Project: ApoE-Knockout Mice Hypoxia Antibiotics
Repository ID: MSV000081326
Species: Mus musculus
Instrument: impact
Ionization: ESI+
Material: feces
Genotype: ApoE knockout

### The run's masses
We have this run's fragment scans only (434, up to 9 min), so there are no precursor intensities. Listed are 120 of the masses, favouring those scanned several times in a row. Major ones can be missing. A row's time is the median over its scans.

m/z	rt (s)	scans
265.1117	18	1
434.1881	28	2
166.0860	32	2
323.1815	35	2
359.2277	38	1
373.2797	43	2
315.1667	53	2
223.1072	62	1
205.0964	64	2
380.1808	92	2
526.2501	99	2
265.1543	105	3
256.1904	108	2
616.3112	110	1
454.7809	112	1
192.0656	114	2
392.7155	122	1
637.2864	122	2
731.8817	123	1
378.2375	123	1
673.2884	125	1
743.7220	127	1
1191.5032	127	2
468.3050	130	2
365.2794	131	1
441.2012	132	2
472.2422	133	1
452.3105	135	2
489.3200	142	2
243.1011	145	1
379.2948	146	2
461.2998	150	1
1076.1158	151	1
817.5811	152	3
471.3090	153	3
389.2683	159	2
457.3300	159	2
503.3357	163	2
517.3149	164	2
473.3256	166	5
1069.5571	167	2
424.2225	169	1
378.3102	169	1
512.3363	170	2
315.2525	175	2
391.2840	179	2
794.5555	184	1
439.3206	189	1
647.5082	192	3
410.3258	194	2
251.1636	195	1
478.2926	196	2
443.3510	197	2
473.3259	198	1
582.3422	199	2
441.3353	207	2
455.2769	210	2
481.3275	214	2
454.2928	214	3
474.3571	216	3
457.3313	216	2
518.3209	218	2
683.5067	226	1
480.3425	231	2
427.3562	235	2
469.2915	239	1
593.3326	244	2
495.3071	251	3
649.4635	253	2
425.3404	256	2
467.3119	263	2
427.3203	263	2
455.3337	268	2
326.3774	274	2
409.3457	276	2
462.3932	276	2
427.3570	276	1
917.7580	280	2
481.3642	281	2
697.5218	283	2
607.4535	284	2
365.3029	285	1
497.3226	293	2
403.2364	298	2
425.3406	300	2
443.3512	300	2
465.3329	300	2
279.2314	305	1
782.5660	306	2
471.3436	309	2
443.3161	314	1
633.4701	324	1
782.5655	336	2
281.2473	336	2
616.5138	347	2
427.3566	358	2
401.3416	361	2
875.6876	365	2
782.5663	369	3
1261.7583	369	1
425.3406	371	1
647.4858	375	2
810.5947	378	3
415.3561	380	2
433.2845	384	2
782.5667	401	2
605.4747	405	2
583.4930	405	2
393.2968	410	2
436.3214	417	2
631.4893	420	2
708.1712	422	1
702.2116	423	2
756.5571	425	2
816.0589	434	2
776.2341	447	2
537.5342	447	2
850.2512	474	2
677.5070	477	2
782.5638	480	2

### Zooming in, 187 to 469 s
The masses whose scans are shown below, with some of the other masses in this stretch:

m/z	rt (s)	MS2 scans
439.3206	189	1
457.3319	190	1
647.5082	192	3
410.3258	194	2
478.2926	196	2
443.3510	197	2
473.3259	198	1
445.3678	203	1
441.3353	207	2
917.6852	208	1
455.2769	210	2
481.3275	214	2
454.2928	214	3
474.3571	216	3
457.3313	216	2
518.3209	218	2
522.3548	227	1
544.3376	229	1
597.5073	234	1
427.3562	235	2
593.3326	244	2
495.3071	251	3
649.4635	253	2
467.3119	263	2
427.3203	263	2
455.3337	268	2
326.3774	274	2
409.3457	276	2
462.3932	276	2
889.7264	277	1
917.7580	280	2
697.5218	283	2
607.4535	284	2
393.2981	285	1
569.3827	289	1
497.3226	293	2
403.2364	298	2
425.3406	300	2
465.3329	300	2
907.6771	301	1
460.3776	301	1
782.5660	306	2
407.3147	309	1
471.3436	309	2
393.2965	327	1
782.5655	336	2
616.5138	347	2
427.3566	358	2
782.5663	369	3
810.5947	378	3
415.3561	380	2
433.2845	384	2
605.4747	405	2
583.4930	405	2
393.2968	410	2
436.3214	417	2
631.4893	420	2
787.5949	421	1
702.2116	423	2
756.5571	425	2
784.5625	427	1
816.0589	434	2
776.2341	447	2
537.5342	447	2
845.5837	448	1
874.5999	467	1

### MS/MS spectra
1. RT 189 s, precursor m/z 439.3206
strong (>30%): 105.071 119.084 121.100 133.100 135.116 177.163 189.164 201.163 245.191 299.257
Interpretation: Ion formula probably C29H43O3+.
Peak assignments:
  m/z 119.084 C9H11+
  m/z 121.100 C9H13+
  m/z 133.100 C10H13+
  m/z 135.116 C10H15+
  m/z 177.163 C13H21+
  m/z 189.164 C14H21+
  m/z 201.163 C15H21+
  m/z 299.257 C18H35O3+

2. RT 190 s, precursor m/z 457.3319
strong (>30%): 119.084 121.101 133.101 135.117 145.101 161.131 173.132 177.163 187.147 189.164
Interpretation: C29H45O4+; most likely C29H44O4 as [M+H]+. No structure assigned.
Peak assignments:
  m/z 119.084 C9H11+
  m/z 121.101 C9H13+
  m/z 133.101 C10H13+
  m/z 135.117 C10H15+
  m/z 145.101 C11H13+
  m/z 161.131 C12H17+
  m/z 173.132 C13H17+
  m/z 177.163 C13H21+
  m/z 187.147 C14H19+

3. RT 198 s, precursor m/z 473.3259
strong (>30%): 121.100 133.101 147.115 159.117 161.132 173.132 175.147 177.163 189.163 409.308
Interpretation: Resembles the [M+H]+ spectrum of Platanic acid (CC(=O)C1CCC2(C(=O)O)CCC3(C)C(CCC4C5(C)CCC(O)C(C)(C)C5CCC43C)C12, m/z 459.3469); the precursor differs by +O -H2. So [M+H]+ of C29H44O5. The formula is firmer than the structure.
Peak assignments:
  m/z 121.100 C9H13+
  m/z 133.101 C10H13+
  m/z 147.115 C11H15+
  m/z 159.117 C12H15+
  m/z 161.132 C12H17+
  m/z 173.132 C13H17+
  m/z 175.147 C13H19+
  m/z 177.163 C13H21+
  m/z 189.163 C14H21+
  m/z 409.308 C28H41O2+ (loss of CH2O2 + H2O)

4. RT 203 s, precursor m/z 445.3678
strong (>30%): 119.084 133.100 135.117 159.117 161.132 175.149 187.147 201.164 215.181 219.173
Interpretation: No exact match. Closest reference: a known compound, CC(CCC(O)C(C)C(=O)O)C1CCC2C3C(O)CC4CC(O)CCC4(C)C3CCC12C ([M+H-2H2O]+ 415.3207), shifted by +30.0470 (+C2H6). Ion formula C29H49O3+. Treat the relationship as a lead only.
Peak assignments:
  m/z 119.084 C9H11+
  m/z 133.100 C10H13+
  m/z 159.117 C12H15+
  m/z 161.132 C12H17+
  m/z 187.147 C14H19+
  m/z 201.164 C15H21+

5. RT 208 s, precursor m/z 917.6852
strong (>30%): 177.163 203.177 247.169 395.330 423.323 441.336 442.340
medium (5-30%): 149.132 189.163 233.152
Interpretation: The ion is C58H93O8+.
Peak assignments:
  m/z 149.132 C11H17+
  m/z 177.163 C13H21+
  m/z 189.163 C14H21+
  m/z 233.152 C15H21O2+
  m/z 247.169 C16H23O2+
  m/z 395.330 C28H43O+
  m/z 423.323 C29H43O2+
  m/z 441.336 C29H45O3+

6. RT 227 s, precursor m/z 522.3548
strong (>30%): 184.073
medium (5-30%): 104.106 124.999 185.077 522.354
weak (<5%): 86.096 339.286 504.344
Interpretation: Level 3: LPC 18:1 | C26H52NO7P | [M+H]+.
Peak assignments:
  m/z 104.106 C5H14NO+
  m/z 124.999 C2H6O4P+
  m/z 184.073 C5H15NO4P+
  m/z 504.344 C26H51NO6P+ (loss of H2O)
  m/z 522.354 C26H53NO7P+ (precursor)

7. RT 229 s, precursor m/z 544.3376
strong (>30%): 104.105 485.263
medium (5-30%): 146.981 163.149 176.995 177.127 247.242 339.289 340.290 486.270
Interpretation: Comes out with scan 6, and the two masses fit one molecule, C26H52NO7P, as [M+H]+ there and [M+Na]+ here. Probably LPC 18:1, C26H52NO7P, as [M+Na]+. Another ion of the same compound would help confirm this.
Peak assignments:
  m/z 146.981 C2H5NaO4P+
  m/z 177.127 C12H17O+
  m/z 247.242 C18H31+
  m/z 339.289 C21H39O3+
  m/z 485.263 C23H43NaO7P+ (loss of C3H9N)

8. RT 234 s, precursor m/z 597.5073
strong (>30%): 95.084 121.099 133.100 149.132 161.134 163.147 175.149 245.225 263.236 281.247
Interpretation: The ion is C36H69O6+.
Peak assignments:
  m/z 95.084 C7H11+
  m/z 133.100 C10H13+
  m/z 149.132 C11H17+
  m/z 163.147 C12H19+
  m/z 245.225 C18H29+
  m/z 263.236 C18H31O+
  m/z 281.247 C18H33O2+

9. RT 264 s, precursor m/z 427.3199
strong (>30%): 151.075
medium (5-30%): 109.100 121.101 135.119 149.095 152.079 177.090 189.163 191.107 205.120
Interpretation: The ion is C28H43O3+.
Structure candidates for C28H42O3 [M+H]+, most likely first:
  13'-Hydroxy-gamma-tocotrienol, CC(=CCCC(C)=CCCC(C)=CCCC1(C)CCc2cc(O)c(C)c(C)c2O1)CO: 0.17
  CC(C)=CCCC(C)=CCCC(C)=CCCC(C)(O)C=Cc1cc(O)c(C)c(C)c1O: 0.04
  something else: 0.79
Peak assignments:
  m/z 109.100 C8H13+
  m/z 121.101 C9H13+
  m/z 149.095 C10H13O+
  m/z 151.075 C9H11O2+
  m/z 177.090 C11H13O2+
  m/z 189.163 C14H21+

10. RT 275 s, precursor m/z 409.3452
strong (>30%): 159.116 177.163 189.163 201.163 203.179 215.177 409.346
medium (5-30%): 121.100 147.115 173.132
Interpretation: The ion is C29H45O+.
Peak assignments:
  m/z 121.100 C9H13+
  m/z 147.115 C11H15+
  m/z 159.116 C12H15+
  m/z 173.132 C13H17+
  m/z 177.163 C13H21+
  m/z 189.163 C14H21+
  m/z 201.163 C15H21+
  m/z 203.179 C15H23+
  m/z 215.177 C16H23+
  m/z 409.346 C29H45O+ (precursor)

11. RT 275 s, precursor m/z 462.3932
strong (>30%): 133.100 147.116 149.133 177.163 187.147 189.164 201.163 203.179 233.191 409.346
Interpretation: C29H52NO3+; most likely C29H48O3 as [M+NH4]+. No structure assigned.
Peak assignments:
  m/z 133.100 C10H13+
  m/z 147.116 C11H15+
  m/z 177.163 C13H21+
  m/z 187.147 C14H19+
  m/z 201.163 C15H21+
  m/z 203.179 C15H23+
  m/z 409.346 C29H45O+ (loss of 2 H2O + NH3)

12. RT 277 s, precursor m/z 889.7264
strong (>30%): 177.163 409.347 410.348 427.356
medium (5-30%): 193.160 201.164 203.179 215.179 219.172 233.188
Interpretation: Elutes with scan 11, and the two masses fit one molecule, C29H48O3, as [M+NH4]+ there and [2M+H]+ here. That would make the ion C58H97O6+.
Peak assignments:
  m/z 177.163 C13H21+
  m/z 201.164 C15H21+
  m/z 203.179 C15H23+
  m/z 215.179 C16H23+
  m/z 233.188 C16H25O+
  m/z 409.347 C29H45O+
  m/z 427.356 C29H47O2+

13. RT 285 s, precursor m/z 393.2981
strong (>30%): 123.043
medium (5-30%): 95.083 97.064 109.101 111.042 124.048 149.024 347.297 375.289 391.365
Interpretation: Ion formula probably C24H41O4+. A better scan would help confirm this.
Peak assignments:
  m/z 97.064 C6H9O+
  m/z 109.101 C8H13+
  m/z 123.043 C7H7O2+
  m/z 375.289 C24H39O3+ (loss of H2O)

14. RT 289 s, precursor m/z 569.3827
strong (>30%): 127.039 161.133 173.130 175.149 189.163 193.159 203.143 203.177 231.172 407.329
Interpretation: Ion formula probably C35H53O6+.
Peak assignments:
  m/z 127.039 C6H7O3+
  m/z 161.133 C12H17+
  m/z 189.163 C14H21+
  m/z 203.177 C15H23+
  m/z 231.172 C16H23O+
  m/z 407.329 C29H43O+

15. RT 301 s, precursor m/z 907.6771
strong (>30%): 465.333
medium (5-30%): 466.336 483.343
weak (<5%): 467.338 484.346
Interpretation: Ion formula probably C58H92NaO6+.

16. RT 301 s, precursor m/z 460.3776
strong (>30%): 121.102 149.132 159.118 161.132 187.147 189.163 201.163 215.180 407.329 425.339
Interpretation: Ion formula probably C29H50NO3+.
Peak assignments:
  m/z 149.132 C11H17+
  m/z 161.132 C12H17+
  m/z 187.147 C14H19+
  m/z 189.163 C14H21+
  m/z 201.163 C15H21+
  m/z 407.329 C29H43O+ (loss of 2 H2O + NH3)
  m/z 425.339 C29H45O2+ (loss of H2O + NH3)

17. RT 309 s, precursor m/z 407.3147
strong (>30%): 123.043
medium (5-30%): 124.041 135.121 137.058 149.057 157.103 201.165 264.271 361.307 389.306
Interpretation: The ion is C25H43O4+.
Peak assignments:
  m/z 123.043 C7H7O2+
  m/z 361.307 C24H41O2+ (loss of CH2O2)

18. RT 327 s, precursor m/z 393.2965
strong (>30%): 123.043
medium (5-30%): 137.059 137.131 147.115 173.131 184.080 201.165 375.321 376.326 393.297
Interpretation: Ion formula probably C22H42NaO4+. Class: Fatty Acyls.
Structure candidates for C22H42O4 [M+Na]+, most likely first:
  Docosanedioate, O=C(O)CCCCCCCCCCCCCCCCCCCCC(=O)O: 0.46
  something else: 0.54
Peak assignments:
  m/z 123.043 C7H7O2+
  m/z 137.059 C8H9O2+
  m/z 393.297 C22H42NaO4+ (precursor)

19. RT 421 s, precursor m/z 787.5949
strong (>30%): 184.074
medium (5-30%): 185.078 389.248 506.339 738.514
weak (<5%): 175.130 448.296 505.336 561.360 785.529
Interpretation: C43H84N2O8P+; most likely C43H83N2O8P as [M+H]+. No structure assigned.
Peak assignments:
  m/z 184.074 C5H15NO4P+
  m/z 505.336 C25H50N2O6P+

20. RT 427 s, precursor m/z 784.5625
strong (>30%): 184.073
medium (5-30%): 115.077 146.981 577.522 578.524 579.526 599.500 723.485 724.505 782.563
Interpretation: No annotation.

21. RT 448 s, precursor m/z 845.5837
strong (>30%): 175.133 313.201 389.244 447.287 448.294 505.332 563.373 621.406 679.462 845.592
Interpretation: Not annotated.

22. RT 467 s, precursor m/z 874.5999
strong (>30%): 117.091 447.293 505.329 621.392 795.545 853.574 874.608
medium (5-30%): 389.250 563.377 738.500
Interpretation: Fragments with one fitting formula: 117.091 C6H13O2+.

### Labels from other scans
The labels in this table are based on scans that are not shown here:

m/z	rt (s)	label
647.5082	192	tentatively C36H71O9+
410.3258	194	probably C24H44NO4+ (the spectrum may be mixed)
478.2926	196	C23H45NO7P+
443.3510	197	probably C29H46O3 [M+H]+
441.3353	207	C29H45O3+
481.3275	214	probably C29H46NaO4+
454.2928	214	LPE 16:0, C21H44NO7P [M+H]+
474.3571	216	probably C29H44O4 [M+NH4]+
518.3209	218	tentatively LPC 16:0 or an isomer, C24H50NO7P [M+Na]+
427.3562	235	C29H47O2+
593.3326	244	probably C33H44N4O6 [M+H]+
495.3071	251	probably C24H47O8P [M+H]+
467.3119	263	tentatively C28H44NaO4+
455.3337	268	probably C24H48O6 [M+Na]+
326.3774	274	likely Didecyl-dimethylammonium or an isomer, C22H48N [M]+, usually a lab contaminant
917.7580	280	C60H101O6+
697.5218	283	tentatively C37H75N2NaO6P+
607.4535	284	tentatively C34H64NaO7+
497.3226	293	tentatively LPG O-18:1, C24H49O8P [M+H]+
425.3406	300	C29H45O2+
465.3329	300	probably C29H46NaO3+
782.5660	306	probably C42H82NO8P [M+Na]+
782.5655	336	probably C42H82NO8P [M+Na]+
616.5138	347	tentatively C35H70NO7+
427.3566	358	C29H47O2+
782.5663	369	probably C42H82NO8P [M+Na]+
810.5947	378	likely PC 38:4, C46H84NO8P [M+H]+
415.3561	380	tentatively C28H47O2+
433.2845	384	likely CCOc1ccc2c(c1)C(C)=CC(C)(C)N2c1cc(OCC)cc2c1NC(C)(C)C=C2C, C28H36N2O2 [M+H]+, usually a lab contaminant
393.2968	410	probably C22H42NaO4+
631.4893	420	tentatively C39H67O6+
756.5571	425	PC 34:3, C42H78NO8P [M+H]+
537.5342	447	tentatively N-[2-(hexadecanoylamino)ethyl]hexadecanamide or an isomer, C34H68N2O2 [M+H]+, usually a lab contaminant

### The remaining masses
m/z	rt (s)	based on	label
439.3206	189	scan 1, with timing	probably [M+H-H2O]+ of the molecule that gives 457.3319 (C29H44O4)
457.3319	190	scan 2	probably C29H44O4 [M+H]+
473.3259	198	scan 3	probably C29H44O5 [M+H]+
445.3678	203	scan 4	C29H49O3+
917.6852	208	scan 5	C58H93O8+
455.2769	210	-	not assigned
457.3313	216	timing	probably [M+H]+ of the molecule that gives 474.3571 (C29H44O4)
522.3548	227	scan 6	LPC 18:1, C26H52NO7P [M+H]+
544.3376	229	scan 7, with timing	probably [M+Na]+ of the molecule that gives 522.3548 (LPC 18:1)
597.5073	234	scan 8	C36H69O6+
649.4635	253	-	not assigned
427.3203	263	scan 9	C28H43O3+
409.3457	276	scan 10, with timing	probably [M+H-2H2O]+ of the molecule that gives 462.3932 (C29H48O3)
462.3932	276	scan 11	probably C29H48O3 [M+NH4]+
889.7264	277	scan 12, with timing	probably [2M+H]+ of the molecule that gives 462.3932 (C29H48O3)
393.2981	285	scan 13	tentatively C24H41O4+
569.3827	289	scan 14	tentatively C35H53O6+
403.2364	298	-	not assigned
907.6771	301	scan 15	tentatively C58H92NaO6+
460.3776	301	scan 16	tentatively C29H50NO3+
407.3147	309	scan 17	C25H43O4+
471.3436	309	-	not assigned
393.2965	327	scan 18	tentatively C22H42NaO4+
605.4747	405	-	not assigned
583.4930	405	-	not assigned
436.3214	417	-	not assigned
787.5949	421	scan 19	probably C43H83N2O8P [M+H]+
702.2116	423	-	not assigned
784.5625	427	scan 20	not assigned
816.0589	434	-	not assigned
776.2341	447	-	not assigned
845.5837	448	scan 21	not assigned
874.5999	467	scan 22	not assigned

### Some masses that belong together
- At 190 s, 2 masses probably come from one molecule, C29H44O4: 457.3319 [M+H]+ and 439.3206 [M+H-H2O]+.
- At 216 s, 2 masses probably come from one molecule, C29H44O4: 474.3571 [M+NH4]+ and 457.3313 [M+H]+.
- At 227 s, 2 masses probably come from one molecule, LPC 18:1 (C26H52NO7P): 522.3548 [M+H]+ and 544.3376 [M+Na]+.
- At 276 s, 3 masses probably come from one molecule, C29H48O3: 462.3932 [M+NH4]+, 409.3457 [M+H-2H2O]+ and 889.7264 [2M+H]+.